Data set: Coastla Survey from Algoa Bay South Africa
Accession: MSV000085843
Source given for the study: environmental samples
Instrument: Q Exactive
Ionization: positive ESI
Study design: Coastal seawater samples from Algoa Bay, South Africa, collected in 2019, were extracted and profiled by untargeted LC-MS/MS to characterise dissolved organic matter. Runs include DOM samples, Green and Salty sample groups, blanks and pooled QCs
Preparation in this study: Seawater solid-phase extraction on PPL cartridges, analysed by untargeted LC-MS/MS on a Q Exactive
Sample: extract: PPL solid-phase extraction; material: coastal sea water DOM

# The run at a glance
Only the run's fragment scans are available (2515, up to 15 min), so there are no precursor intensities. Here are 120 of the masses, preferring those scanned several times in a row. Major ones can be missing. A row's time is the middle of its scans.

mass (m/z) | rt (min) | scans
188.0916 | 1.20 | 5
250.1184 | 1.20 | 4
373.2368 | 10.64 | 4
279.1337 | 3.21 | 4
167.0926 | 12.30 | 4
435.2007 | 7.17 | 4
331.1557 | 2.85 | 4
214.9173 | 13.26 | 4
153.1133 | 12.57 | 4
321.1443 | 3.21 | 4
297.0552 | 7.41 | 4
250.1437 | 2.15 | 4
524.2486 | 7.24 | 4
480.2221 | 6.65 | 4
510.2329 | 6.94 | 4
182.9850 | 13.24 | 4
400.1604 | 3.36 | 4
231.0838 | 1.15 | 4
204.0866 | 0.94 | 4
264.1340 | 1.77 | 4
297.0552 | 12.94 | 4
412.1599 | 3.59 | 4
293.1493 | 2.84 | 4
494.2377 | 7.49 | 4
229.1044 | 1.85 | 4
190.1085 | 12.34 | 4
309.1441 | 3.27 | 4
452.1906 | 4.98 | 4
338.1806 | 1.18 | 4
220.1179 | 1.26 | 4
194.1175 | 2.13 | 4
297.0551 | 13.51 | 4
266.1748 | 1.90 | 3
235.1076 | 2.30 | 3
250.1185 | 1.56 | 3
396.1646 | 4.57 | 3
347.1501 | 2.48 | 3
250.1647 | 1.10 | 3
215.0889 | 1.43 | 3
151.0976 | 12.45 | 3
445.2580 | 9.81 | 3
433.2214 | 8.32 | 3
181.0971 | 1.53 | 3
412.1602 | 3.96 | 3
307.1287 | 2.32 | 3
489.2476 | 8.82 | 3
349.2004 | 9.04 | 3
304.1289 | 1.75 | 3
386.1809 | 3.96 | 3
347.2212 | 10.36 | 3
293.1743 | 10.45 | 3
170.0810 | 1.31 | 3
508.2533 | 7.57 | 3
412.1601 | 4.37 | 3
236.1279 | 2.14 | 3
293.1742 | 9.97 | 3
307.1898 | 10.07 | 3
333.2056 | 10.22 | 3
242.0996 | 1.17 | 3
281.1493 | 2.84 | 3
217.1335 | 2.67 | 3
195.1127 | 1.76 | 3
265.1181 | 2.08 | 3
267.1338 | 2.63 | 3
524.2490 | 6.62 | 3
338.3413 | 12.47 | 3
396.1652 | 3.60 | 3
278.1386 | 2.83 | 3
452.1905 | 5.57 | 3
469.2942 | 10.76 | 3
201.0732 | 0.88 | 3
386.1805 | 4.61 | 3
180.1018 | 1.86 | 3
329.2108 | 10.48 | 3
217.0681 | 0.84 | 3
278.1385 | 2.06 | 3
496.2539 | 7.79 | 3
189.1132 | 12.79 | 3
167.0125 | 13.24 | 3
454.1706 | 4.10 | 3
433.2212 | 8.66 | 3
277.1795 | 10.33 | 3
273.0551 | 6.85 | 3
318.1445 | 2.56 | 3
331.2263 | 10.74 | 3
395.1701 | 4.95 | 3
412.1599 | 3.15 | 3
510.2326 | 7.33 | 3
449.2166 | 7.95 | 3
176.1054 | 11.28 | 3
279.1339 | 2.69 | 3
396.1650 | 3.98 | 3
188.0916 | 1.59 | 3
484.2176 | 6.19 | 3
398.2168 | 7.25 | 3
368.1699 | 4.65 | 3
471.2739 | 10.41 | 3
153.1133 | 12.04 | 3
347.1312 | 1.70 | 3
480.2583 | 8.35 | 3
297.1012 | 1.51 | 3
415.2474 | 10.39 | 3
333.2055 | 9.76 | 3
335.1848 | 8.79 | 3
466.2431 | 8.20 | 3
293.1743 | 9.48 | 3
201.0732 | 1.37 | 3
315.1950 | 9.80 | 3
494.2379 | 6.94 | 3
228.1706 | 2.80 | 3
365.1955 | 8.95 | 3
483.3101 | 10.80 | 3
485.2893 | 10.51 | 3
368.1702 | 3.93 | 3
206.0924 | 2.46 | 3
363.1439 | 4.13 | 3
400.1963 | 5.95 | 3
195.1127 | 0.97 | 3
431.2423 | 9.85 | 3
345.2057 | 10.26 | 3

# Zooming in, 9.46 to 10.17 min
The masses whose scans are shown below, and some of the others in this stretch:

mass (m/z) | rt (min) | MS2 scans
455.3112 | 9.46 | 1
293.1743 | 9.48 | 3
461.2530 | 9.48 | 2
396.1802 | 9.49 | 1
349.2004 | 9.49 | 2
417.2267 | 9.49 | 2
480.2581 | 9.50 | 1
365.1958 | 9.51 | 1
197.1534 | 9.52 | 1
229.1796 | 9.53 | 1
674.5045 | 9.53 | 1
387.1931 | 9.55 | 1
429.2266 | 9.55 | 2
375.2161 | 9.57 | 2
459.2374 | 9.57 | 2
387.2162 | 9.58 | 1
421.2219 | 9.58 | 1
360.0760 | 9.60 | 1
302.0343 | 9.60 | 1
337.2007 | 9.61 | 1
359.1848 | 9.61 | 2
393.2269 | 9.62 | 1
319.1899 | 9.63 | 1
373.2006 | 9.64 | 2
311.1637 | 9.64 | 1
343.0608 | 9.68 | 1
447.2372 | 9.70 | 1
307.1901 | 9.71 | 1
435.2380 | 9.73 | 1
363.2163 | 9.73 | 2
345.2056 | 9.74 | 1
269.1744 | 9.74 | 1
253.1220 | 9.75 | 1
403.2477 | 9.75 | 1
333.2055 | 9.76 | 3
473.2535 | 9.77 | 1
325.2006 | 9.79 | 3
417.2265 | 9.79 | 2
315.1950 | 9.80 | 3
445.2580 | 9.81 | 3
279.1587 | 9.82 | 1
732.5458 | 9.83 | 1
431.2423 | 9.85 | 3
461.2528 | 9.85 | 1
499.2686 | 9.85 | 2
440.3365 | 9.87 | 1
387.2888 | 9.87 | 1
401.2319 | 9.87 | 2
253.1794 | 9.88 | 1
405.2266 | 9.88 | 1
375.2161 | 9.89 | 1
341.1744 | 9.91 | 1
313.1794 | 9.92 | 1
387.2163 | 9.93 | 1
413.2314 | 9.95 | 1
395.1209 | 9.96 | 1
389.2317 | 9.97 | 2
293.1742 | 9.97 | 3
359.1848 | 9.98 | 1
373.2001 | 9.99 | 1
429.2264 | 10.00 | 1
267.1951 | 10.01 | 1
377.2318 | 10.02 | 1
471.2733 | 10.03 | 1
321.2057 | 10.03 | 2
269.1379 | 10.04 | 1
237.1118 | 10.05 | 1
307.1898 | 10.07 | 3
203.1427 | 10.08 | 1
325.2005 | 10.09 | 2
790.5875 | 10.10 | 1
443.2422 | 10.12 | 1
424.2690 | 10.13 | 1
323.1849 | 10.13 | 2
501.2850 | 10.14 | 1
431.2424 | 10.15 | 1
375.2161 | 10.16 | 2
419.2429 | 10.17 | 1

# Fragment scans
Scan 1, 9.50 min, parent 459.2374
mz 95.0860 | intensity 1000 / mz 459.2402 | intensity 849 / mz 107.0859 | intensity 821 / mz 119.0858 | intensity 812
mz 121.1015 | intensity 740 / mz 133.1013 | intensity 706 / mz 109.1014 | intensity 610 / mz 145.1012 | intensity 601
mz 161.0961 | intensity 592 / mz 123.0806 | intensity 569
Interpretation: The ion is C26H35O7+. Confidence 1.00.
Assigned peaks:
95.0860: C7H11+
107.0859: C8H11+
109.1014: C8H13+
119.0858: C9H11+
459.2402: C26H35O7+ precursor

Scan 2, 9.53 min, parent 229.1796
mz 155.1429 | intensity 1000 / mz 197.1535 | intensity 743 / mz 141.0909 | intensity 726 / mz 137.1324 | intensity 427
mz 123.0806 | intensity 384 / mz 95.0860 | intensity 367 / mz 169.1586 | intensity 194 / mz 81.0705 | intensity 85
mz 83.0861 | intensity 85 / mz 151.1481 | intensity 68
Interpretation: Likely formula C13H24O3 ([M+H]+, ion C13H25O3+). Confidence 0.99.
Assigned peaks:
81.0705: C6H9+
83.0861: C6H11+
95.0860: C7H11+
137.1324: C10H17+ (C3H8O3 lost)
141.0909: C8H13O2+ (C5H12O lost)
151.1481: C11H19+ (C2H6O3 lost)
155.1429: C10H19O+ (C3H6O2 lost)
169.1586: C11H21O+ (C2H4O2 lost)
197.1535: C12H21O2+ (CH4O lost)

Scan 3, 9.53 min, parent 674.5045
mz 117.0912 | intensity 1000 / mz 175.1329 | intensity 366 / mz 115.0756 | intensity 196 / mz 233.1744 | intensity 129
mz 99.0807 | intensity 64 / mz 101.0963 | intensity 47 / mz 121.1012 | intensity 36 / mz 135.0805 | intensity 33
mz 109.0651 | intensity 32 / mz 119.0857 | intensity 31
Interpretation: [M+NH4]+ of C33H68O12; best candidate, uncertain: PPG (11), CC(O)COC(C)COC(C)COC(C)COC(C)COC(C)COC(C)COC(C)COC(C)COC(C)COC(C)CO. Confidence 0.67. Likely class: Organooxygen compounds.
Assigned peaks:
99.0807: C6H11O+
101.0963: C6H13O+
115.0756: C6H11O2+
117.0912: C6H13O2+
175.1329: C9H19O3+
233.1744: C12H25O4+
Structure candidates for C33H68O12 [M+NH4]+, most likely first:
0.67 PPG (11), CC(O)COC(C)COC(C)COC(C)COC(C)COC(C)COC(C)COC(C)COC(C)COC(C)COC(C)CO
0.33 none of these

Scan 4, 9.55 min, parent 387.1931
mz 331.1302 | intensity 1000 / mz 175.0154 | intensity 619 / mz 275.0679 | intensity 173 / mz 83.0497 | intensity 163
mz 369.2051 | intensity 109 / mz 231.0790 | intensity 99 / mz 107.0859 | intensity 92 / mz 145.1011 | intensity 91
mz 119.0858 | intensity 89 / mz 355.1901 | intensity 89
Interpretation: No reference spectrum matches. Formula candidates: C19H32O6P+ 0.25. By mass alone: 119.0858 C9H11+, 107.0859 C8H11+, 83.0497 C5H7O+.

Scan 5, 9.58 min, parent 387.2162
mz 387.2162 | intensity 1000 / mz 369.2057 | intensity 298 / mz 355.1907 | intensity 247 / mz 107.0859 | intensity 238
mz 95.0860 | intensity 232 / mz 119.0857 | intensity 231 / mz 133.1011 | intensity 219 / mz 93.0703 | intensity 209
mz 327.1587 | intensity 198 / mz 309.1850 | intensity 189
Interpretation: The ion is C23H31O5+. Confidence 1.00.
Assigned peaks:
93.0703: C7H9+
95.0860: C7H11+
107.0859: C8H11+
119.0857: C9H11+
309.1850: C21H25O2+ (C2H6O3 lost)
327.1587: C20H23O4+ (C3H8O lost)
355.1907: C22H27O4+ (CH4O lost)
369.2057: C23H29O4+ (H2O lost)
387.2162: C23H31O5+ precursor

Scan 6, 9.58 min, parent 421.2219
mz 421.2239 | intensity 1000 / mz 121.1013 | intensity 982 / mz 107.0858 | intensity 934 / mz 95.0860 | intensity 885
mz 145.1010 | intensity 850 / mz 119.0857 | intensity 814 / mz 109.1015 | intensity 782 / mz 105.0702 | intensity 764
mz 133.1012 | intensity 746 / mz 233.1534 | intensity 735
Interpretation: The ion is C23H33O7+. Confidence 1.00.
Assigned peaks:
95.0860: C7H11+
105.0702: C8H9+
107.0858: C8H11+
109.1015: C8H13+
119.0857: C9H11+
233.1534: C15H21O2+
421.2239: C23H33O7+ precursor

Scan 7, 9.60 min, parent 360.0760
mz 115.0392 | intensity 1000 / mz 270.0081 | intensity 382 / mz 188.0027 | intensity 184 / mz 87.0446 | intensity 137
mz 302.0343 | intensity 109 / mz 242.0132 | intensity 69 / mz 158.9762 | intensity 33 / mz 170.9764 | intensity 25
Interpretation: Tentative composition C16H20Cl2NO4+. Confidence 0.56.
Assigned peaks:
87.0446: C4H7O2+
115.0392: C5H7O3+
188.0027: C8H8Cl2N+
242.0132: C11H10Cl2NO+
270.0081: C12H10Cl2NO2+ (C4H10O2 lost)
302.0343: C13H14Cl2NO3+ (C3H6O lost)

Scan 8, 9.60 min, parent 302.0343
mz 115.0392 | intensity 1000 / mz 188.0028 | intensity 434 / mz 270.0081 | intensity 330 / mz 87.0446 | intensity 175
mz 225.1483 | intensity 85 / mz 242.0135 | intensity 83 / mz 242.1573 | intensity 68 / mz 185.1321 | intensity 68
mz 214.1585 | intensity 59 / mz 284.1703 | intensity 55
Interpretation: Likely formula C13H13Cl2NO3 ([M+H]+, ion C13H14Cl2NO3+). Confidence 0.89.
Assigned peaks:
87.0446: C4H7O2+
115.0392: C5H7O3+
188.0028: C8H8Cl2N+
242.0135: C11H10Cl2NO+ (C2H4O2 lost)
270.0081: C12H10Cl2NO2+ (CH4O lost)

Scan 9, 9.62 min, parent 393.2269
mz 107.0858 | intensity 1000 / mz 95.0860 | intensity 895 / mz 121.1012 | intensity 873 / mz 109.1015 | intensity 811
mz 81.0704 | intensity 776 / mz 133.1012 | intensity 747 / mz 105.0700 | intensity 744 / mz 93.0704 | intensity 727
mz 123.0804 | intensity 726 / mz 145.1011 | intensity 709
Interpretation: The ion is C22H33O6+. Confidence 1.00.
Assigned peaks:
81.0704: C6H9+
93.0704: C7H9+
95.0860: C7H11+
105.0700: C8H9+
107.0858: C8H11+
109.1015: C8H13+

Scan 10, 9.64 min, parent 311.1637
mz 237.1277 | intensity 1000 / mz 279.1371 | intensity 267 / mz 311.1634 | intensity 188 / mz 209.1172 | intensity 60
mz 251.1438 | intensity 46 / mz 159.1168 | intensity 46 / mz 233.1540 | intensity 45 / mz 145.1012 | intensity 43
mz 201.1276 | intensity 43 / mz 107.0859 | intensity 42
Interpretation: The ion is C20H23O3+. Confidence 1.00.
Assigned peaks:
107.0859: C8H11+
201.1276: C14H17O+
209.1172: C12H17O3+
237.1277: C17H17O+ (C3H6O2 lost)
251.1438: C18H19O+ (C2H4O2 lost)
311.1634: C20H23O3+ precursor

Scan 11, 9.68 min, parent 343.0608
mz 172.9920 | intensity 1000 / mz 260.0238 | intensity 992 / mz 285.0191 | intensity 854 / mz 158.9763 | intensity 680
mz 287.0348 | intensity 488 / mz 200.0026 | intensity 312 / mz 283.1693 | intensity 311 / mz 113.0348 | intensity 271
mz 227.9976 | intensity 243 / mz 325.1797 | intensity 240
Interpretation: Tentative composition C15H17Cl2N2O3+. Another ion of the same compound would help confirm this. Confidence 0.85.
Assigned peaks:
113.0348: C4H5N2O2+
158.9763: C7H5Cl2+
172.9920: C8H7Cl2+
200.0026: C9H8Cl2N+
227.9976: C10H8Cl2NO+
260.0238: C11H12Cl2NO2+ (C4H5NO lost)
285.0191: C12H11Cl2N2O2+ (C3H6O lost)
287.0348: C12H13Cl2N2O2+ (C3H4O lost)

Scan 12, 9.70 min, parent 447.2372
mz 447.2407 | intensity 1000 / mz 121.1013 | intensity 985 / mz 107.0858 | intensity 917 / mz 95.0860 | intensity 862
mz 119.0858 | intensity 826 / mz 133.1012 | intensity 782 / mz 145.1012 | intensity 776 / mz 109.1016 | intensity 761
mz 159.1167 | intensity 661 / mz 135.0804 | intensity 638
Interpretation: Likely formula C25H34O7 ([M+H]+, ion C25H35O7+). Confidence 0.85.
Assigned peaks:
95.0860: C7H11+
107.0858: C8H11+
109.1016: C8H13+
119.0858: C9H11+
447.2407: C25H35O7+ precursor

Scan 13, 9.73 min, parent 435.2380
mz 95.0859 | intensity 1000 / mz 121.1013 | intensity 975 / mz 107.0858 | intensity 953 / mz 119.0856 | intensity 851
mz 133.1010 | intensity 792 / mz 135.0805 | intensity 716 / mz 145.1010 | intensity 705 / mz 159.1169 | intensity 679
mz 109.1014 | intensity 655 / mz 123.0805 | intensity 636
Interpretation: Tentative composition C24H35O7+. Confidence 0.81.
Assigned peaks:
95.0859: C7H11+
107.0858: C8H11+
109.1014: C8H13+
119.0856: C9H11+

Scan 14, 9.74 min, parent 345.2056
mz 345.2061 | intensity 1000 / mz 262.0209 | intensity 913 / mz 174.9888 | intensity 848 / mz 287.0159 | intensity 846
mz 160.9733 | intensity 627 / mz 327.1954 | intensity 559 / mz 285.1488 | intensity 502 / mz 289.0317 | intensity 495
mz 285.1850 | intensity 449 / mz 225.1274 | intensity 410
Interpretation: Tentative composition C21H29O4+. Confidence 0.84.
Assigned peaks:
225.1274: C16H17O+
285.1488: C18H21O3+ (C3H8O lost)
285.1850: C19H25O2+ (C2H4O2 lost)
327.1954: C21H27O3+ (H2O lost)
345.2061: C21H29O4+ precursor

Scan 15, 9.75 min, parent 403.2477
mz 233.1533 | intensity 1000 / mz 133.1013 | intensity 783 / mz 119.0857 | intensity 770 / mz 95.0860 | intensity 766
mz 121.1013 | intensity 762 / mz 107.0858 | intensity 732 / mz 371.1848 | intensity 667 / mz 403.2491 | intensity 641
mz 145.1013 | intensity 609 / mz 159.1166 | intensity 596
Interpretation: The ion is C24H35O5+. Confidence 0.99.
Assigned peaks:
95.0860: C7H11+
107.0858: C8H11+
119.0857: C9H11+
233.1533: C15H21O2+
403.2491: C24H35O5+ precursor

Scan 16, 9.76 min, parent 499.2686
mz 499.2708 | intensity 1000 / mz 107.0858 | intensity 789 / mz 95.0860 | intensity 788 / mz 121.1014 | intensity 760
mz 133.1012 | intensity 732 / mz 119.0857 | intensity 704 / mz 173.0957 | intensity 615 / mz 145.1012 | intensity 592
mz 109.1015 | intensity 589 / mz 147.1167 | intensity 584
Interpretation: Tentative composition C29H39O7+. Confidence 0.88.
Assigned peaks:
95.0860: C7H11+
107.0858: C8H11+
109.1015: C8H13+
119.0857: C9H11+
147.1167: C11H15+
499.2708: C29H39O7+ precursor

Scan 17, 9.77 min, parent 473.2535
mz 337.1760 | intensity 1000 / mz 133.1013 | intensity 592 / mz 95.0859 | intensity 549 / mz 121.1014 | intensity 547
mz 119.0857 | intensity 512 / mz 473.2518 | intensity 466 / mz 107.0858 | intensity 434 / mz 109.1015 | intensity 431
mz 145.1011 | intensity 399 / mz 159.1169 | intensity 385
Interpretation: The ion is C27H37O7+. Confidence 1.00.
Assigned peaks:
95.0859: C7H11+
107.0858: C8H11+
109.1015: C8H13+
119.0857: C9H11+
473.2518: C27H37O7+ precursor

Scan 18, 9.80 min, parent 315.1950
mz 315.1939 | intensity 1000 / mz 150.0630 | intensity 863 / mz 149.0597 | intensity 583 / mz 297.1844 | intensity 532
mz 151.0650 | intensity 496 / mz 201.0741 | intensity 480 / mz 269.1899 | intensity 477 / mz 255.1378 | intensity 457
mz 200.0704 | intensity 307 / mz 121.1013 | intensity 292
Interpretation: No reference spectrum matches. No confident formula. Mass differences fit H2O to 297.1844, CH2O2 to 269.1899.

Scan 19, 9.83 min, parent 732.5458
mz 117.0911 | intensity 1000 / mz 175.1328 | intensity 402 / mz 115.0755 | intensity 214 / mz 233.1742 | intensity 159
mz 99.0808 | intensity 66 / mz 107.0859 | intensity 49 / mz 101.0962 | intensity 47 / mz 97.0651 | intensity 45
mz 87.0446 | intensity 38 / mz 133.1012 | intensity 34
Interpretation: [M+NH4]+ of C36H74O13; best candidate, uncertain: PPG (12), CC(O)COC(C)COC(C)COC(C)COC(C)COC(C)COC(C)COC(C)COC(C)COC(C)COC(C)COC(C)CO. Confidence 0.66. Likely class: Organooxygen compounds.
Assigned peaks:
97.0651: C6H9O+
99.0808: C6H11O+
101.0962: C6H13O+
107.0859: C8H11+
115.0755: C6H11O2+
117.0911: C6H13O2+
175.1328: C9H19O3+
Structure candidates for C36H74O13 [M+NH4]+, most likely first:
0.66 PPG (12), CC(O)COC(C)COC(C)COC(C)COC(C)COC(C)COC(C)COC(C)COC(C)COC(C)COC(C)COC(C)CO
0.05 OCCCOCCCOCCCOCCCOCCCOCCCOCCCOCCCOCCCOCCCOCCCOCCCO
0.29 none of these

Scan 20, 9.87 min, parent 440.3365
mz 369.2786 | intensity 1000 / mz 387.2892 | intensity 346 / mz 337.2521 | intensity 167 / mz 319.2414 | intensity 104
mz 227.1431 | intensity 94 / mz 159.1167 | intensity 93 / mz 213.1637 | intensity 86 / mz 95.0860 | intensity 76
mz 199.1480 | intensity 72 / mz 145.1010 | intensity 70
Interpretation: C25H42O5, [M+NH4]+: Cholic Acid, Methyl Ester or an isomer (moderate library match). OC1CC2CC(O)CCC2(C)C2CC(O)C3(C)C(C(C)CCC(=O)OC)CCC3C12. Compound class: Steroids and steroid derivatives.
Assigned peaks:
199.1480: C15H19+
213.1637: C16H21+
337.2521: C24H33O+
369.2786: C25H37O2+
387.2892: C25H39O3+ (2 H2O + NH3 lost)

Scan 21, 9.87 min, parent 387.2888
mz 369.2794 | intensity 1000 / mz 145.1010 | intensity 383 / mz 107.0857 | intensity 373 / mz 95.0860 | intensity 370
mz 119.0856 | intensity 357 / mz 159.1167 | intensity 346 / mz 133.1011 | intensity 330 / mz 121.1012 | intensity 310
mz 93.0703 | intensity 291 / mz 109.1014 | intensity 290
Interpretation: Comes out with scan 20, and together they fit one molecule, C25H42O5, as [M+NH4]+ there and [M+H-2H2O]+ here. That would make the ion C25H39O3+.
Assigned peaks:
93.0703: C7H9+
95.0860: C7H11+
107.0857: C8H11+
109.1014: C8H13+
119.0856: C9H11+
369.2794: C25H37O2+ (H2O lost)

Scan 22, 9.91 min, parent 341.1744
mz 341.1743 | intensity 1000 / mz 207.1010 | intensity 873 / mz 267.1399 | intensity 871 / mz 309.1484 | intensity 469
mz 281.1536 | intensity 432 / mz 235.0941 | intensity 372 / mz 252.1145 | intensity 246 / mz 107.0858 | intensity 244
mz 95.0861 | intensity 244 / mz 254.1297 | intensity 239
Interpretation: The ion is C21H25O4+. Confidence 0.98.
Assigned peaks:
95.0861: C7H11+
107.0858: C8H11+
252.1145: C17H16O2+•
254.1297: C17H18O2+•
281.1536: C19H21O2+ (C2H4O2 lost)
309.1484: C20H21O3+ (CH4O lost)
341.1743: C21H25O4+ precursor

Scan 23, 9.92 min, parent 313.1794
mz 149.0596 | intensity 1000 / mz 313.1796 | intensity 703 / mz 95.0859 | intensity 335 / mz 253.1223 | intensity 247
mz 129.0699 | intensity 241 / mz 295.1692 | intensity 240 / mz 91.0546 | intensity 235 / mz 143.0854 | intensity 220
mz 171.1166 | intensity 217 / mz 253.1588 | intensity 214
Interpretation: The ion is C20H25O3+. Confidence 1.00.
Assigned peaks:
91.0546: C7H7+
95.0859: C7H11+
129.0699: C10H9+
143.0854: C11H11+
149.0596: C9H9O2+
171.1166: C13H15+
253.1223: C17H17O2+ (C3H8O lost)
253.1588: C18H21O+ (C2H4O2 lost)
295.1692: C20H23O2+ (H2O lost)
313.1796: C20H25O3+ precursor

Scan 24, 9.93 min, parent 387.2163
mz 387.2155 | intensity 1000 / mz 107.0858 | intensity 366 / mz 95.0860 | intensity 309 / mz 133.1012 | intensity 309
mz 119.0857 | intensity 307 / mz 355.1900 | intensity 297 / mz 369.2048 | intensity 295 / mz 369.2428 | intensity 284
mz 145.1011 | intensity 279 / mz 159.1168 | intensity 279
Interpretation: The ion is C23H31O5+. Confidence 0.98.
Assigned peaks:
95.0860: C7H11+
107.0858: C8H11+
119.0857: C9H11+
355.1900: C22H27O4+ (CH4O lost)
387.2155: C23H31O5+ precursor

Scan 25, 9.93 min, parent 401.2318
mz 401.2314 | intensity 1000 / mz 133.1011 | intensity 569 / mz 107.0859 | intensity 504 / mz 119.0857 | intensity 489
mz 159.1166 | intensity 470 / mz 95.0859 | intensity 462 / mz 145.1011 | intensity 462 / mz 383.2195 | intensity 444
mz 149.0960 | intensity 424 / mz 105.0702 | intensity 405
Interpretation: The ion is C24H33O5+. Confidence 1.00.
Assigned peaks:
95.0859: C7H11+
105.0702: C8H9+
107.0859: C8H11+
119.0857: C9H11+
401.2314: C24H33O5+ precursor

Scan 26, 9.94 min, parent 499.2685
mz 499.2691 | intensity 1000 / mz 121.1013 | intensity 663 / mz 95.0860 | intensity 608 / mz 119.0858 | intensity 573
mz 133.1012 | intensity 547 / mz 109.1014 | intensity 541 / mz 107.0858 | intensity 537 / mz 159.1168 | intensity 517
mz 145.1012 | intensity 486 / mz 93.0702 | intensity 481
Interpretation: Tentative composition C29H39O7+. Confidence 0.88.
Assigned peaks:
93.0702: C7H9+
95.0860: C7H11+
107.0858: C8H11+
109.1014: C8H13+
119.0858: C9H11+
499.2691: C29H39O7+ precursor

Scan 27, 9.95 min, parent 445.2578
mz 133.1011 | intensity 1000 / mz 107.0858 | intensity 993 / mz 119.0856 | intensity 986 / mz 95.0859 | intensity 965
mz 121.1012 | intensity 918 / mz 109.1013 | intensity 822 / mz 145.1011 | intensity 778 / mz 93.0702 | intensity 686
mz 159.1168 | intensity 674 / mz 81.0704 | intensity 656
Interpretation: The ion is C26H37O6+. Confidence 1.00.
Assigned peaks:
81.0704: C6H9+
93.0702: C7H9+
95.0859: C7H11+
107.0858: C8H11+
109.1013: C8H13+
119.0856: C9H11+

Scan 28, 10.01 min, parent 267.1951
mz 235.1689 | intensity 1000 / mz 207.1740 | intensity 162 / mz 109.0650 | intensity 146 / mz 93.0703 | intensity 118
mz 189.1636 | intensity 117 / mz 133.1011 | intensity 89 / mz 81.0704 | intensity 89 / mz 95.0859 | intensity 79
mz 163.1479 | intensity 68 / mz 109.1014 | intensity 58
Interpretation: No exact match. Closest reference: Methyl jasmonate, CCC=CCC1C(=O)CCC1CC(=O)OC ([M+H]+ 225.1485), shifted by +42.0470 (+C3H6). Likely C16H26O3, observed as [M+H]+. The scaffold is a hypothesis.
Assigned peaks:
81.0704: C6H9+
93.0703: C7H9+
95.0859: C7H11+
109.0650: C7H9O+
109.1014: C8H13+
163.1479: C12H19+
189.1636: C14H21+ (C2H6O3 lost)
207.1740: C14H23O+ (C2H4O2 lost)
235.1689: C15H23O2+ (CH4O lost)

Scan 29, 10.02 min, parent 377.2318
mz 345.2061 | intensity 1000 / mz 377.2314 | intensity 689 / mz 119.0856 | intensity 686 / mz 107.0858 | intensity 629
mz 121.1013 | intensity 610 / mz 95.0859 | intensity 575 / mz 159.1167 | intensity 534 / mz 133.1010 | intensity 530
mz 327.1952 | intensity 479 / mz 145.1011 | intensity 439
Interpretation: The ion is C22H33O5+. Confidence 1.00.
Assigned peaks:
95.0859: C7H11+
107.0858: C8H11+
119.0856: C9H11+
327.1952: C21H27O3+
345.2061: C21H29O4+ (CH4O lost)
377.2314: C22H33O5+ precursor

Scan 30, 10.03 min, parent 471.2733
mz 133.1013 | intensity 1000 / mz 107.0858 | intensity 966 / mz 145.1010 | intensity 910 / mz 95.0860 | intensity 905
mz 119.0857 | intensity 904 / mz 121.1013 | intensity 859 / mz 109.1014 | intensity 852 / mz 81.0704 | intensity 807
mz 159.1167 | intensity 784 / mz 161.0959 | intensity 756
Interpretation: The ion is C28H39O6+. Confidence 0.99.
Assigned peaks:
81.0704: C6H9+
95.0860: C7H11+
107.0858: C8H11+
109.1014: C8H13+
119.0857: C9H11+

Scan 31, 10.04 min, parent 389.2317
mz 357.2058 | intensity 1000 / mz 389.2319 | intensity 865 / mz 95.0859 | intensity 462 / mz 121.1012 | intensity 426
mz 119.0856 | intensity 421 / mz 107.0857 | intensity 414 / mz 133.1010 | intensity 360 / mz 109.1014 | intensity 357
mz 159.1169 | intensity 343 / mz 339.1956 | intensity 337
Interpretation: The ion is C23H33O5+. Confidence 1.00.
Assigned peaks:
95.0859: C7H11+
107.0857: C8H11+
109.1014: C8H13+
119.0856: C9H11+
339.1956: C22H27O3+
357.2058: C22H29O4+ (CH4O lost)
389.2319: C23H33O5+ precursor

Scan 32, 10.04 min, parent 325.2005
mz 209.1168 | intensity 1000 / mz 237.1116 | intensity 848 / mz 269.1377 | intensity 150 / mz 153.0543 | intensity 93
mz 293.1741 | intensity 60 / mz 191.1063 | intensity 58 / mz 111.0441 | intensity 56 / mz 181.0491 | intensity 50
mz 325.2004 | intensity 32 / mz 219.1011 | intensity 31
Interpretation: Likely formula C18H28O5 ([M+H]+, ion C18H29O5+). Confidence 0.84.
Assigned peaks:
111.0441: C6H7O2+
153.0543: C8H9O3+
181.0491: C9H9O4+
191.1063: C12H15O2+
209.1168: C12H17O3+
325.2004: C18H29O5+ precursor

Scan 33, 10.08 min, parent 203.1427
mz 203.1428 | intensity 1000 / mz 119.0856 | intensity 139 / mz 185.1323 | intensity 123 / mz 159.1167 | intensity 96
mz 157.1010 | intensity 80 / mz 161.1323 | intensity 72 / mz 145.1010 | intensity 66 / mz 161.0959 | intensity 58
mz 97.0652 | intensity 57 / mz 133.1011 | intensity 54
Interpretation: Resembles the [M+H-2H2O]+ spectrum of Dihydrojasmonic Acid (CCCCCC1C(=O)CCC1CC(=O)O, m/z 177.1274); the precursor differs by +C2H2. Ion formula C14H19O+. Suggests C2H2 more (two carbons and a double bond). Treat the relationship as a lead only.
Assigned peaks:
97.0652: C6H9O+
119.0856: C9H11+ (C5H8O lost)
161.1323: C12H17+ (C2H2O lost)
185.1323: C14H17+ (H2O lost)
203.1428: C14H19O+ precursor

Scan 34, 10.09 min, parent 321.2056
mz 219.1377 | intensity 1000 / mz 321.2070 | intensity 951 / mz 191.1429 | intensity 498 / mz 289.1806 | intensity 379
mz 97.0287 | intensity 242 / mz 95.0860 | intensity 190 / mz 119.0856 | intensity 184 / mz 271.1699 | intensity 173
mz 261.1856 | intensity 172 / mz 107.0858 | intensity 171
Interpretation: The ion is C19H29O4+. Confidence 1.00.
Assigned peaks:
95.0860: C7H11+
97.0287: C5H5O2+
107.0858: C8H11+
119.0856: C9H11+
191.1429: C13H19O+
219.1377: C14H19O2+
261.1856: C17H25O2+ (C2H4O2 lost)
271.1699: C18H23O2+
289.1806: C18H25O3+ (CH4O lost)
321.2070: C19H29O4+ precursor

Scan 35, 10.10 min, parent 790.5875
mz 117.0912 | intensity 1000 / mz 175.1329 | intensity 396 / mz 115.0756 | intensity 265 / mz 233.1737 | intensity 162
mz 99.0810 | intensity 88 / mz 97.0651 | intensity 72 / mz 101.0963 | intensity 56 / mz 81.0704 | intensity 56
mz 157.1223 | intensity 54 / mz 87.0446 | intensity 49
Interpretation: [M+NH4]+ of C39H80O14, probably CC(O)COC(C)COC(C)COC(C)COC(C)COC(C)COC(C)COC(C)COC(C)COC(C)COC(C)COC(C)COC(C)CO. Confidence 0.73. Likely class: Organooxygen compounds.
Assigned peaks:
81.0704: C6H9+
87.0446: C4H7O2+
97.0651: C6H9O+
99.0810: C6H11O+
101.0963: C6H13O+
115.0756: C6H11O2+
117.0912: C6H13O2+
157.1223: C9H17O2+
175.1329: C9H19O3+
Structure candidates for C39H80O14 [M+NH4]+, most likely first:
0.73 CC(O)COC(C)COC(C)COC(C)COC(C)COC(C)COC(C)COC(C)COC(C)COC(C)COC(C)COC(C)COC(C)CO
0.27 none of these

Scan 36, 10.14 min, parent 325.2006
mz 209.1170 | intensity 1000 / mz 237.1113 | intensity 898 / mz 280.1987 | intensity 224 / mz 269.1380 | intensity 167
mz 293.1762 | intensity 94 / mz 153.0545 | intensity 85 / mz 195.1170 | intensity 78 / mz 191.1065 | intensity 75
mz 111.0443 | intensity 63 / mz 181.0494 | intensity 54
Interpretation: Likely formula C18H28O5 ([M+H]+, ion C18H29O5+). Confidence 0.80.
Assigned peaks:
111.0443: C6H7O2+
153.0545: C8H9O3+
181.0494: C9H9O4+
191.1065: C12H15O2+
195.1170: C15H15+
209.1170: C12H17O3+
269.1380: C14H21O5+ (C4H8 lost)
293.1762: C17H25O4+ (CH4O lost)

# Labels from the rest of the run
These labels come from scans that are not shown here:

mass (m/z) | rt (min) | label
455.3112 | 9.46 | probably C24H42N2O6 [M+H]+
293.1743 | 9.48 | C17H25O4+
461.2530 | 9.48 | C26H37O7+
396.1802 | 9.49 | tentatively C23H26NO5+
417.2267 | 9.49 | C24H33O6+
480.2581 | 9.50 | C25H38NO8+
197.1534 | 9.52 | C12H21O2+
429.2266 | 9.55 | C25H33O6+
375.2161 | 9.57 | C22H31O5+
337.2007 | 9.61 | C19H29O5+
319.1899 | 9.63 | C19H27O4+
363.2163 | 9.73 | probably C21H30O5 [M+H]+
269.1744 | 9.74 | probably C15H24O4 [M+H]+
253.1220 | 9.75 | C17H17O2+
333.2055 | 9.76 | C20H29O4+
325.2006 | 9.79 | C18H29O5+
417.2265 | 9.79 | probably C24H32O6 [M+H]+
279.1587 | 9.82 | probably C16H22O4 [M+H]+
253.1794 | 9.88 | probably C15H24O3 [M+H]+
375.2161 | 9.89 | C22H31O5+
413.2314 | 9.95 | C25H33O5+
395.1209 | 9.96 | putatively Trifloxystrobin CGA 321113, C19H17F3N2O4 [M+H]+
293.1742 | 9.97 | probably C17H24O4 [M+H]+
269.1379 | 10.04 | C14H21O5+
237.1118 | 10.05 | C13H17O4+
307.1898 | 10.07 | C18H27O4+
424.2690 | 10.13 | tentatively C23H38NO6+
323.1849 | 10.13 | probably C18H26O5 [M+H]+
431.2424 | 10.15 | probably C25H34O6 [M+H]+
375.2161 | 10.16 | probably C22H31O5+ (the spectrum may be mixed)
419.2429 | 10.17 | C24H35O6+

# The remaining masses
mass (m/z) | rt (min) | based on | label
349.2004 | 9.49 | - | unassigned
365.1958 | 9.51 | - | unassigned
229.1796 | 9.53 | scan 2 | probably C13H24O3 [M+H]+
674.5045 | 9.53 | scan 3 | tentatively PPG (11), C33H68O12 [M+NH4]+, usually a lab contaminant
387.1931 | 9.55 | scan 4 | unassigned
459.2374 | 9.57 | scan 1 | C26H35O7+
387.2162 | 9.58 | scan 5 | C23H31O5+
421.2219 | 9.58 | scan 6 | C23H33O7+
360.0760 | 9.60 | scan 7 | tentatively C16H20Cl2NO4+
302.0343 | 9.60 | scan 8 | probably C13H13Cl2NO3 [M+H]+
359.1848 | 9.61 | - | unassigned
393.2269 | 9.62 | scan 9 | C22H33O6+
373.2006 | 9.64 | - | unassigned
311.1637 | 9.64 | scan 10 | C20H23O3+
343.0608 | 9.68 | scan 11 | tentatively C15H17Cl2N2O3+
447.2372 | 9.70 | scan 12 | probably C25H34O7 [M+H]+
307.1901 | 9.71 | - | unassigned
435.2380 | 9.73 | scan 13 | tentatively C24H35O7+
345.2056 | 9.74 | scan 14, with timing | probably [M+H-H2O]+ of the molecule that gives 363.2163 (C21H30O5)
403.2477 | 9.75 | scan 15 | C24H35O5+
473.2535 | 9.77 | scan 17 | C27H37O7+
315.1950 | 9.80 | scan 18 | unassigned
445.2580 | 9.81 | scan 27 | C26H37O6+
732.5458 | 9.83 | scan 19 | tentatively PPG (12), C36H74O13 [M+NH4]+, usually a lab contaminant
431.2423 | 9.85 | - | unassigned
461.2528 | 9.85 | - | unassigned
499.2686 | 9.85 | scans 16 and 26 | tentatively C29H39O7+
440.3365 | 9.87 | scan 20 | tentatively Cholic Acid, Methyl Ester or an isomer, C25H42O5 [M+NH4]+
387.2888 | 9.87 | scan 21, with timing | probably [M+H-2H2O]+ of the molecule that gives 440.3365 (tentatively Cholic Acid, Methyl Ester or an isomer)
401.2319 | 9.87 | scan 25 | C24H33O5+
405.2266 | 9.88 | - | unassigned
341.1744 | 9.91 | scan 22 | C21H25O4+
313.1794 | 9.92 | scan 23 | C20H25O3+
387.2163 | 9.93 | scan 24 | C23H31O5+
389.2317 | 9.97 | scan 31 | C23H33O5+
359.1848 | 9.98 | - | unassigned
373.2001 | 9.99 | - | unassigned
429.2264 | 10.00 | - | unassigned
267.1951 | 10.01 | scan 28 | probably C16H26O3 [M+H]+
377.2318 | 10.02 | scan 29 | C22H33O5+
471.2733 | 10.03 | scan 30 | C28H39O6+
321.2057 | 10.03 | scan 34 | C19H29O4+
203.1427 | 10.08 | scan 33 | C14H19O+
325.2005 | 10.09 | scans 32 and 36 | probably C18H28O5 [M+H]+
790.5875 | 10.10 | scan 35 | likely CC(O)COC(C)COC(C)COC(C)COC(C)COC(C)COC(C)COC(C)COC(C)COC(C)COC(C)COC(C)COC(C)CO, C39H80O14 [M+NH4]+, usually a lab contaminant
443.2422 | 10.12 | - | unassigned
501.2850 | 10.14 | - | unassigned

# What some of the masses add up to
- At 9.73 min, 2 masses probably come from one molecule, C21H30O5: 363.2163 [M+H]+ and 345.2056 [M+H-H2O]+.
- At 9.87 min, 2 masses probably come from one molecule, tentatively Cholic Acid, Methyl Ester or an isomer (C25H42O5): 440.3365 [M+NH4]+ and 387.2888 [M+H-2H2O]+.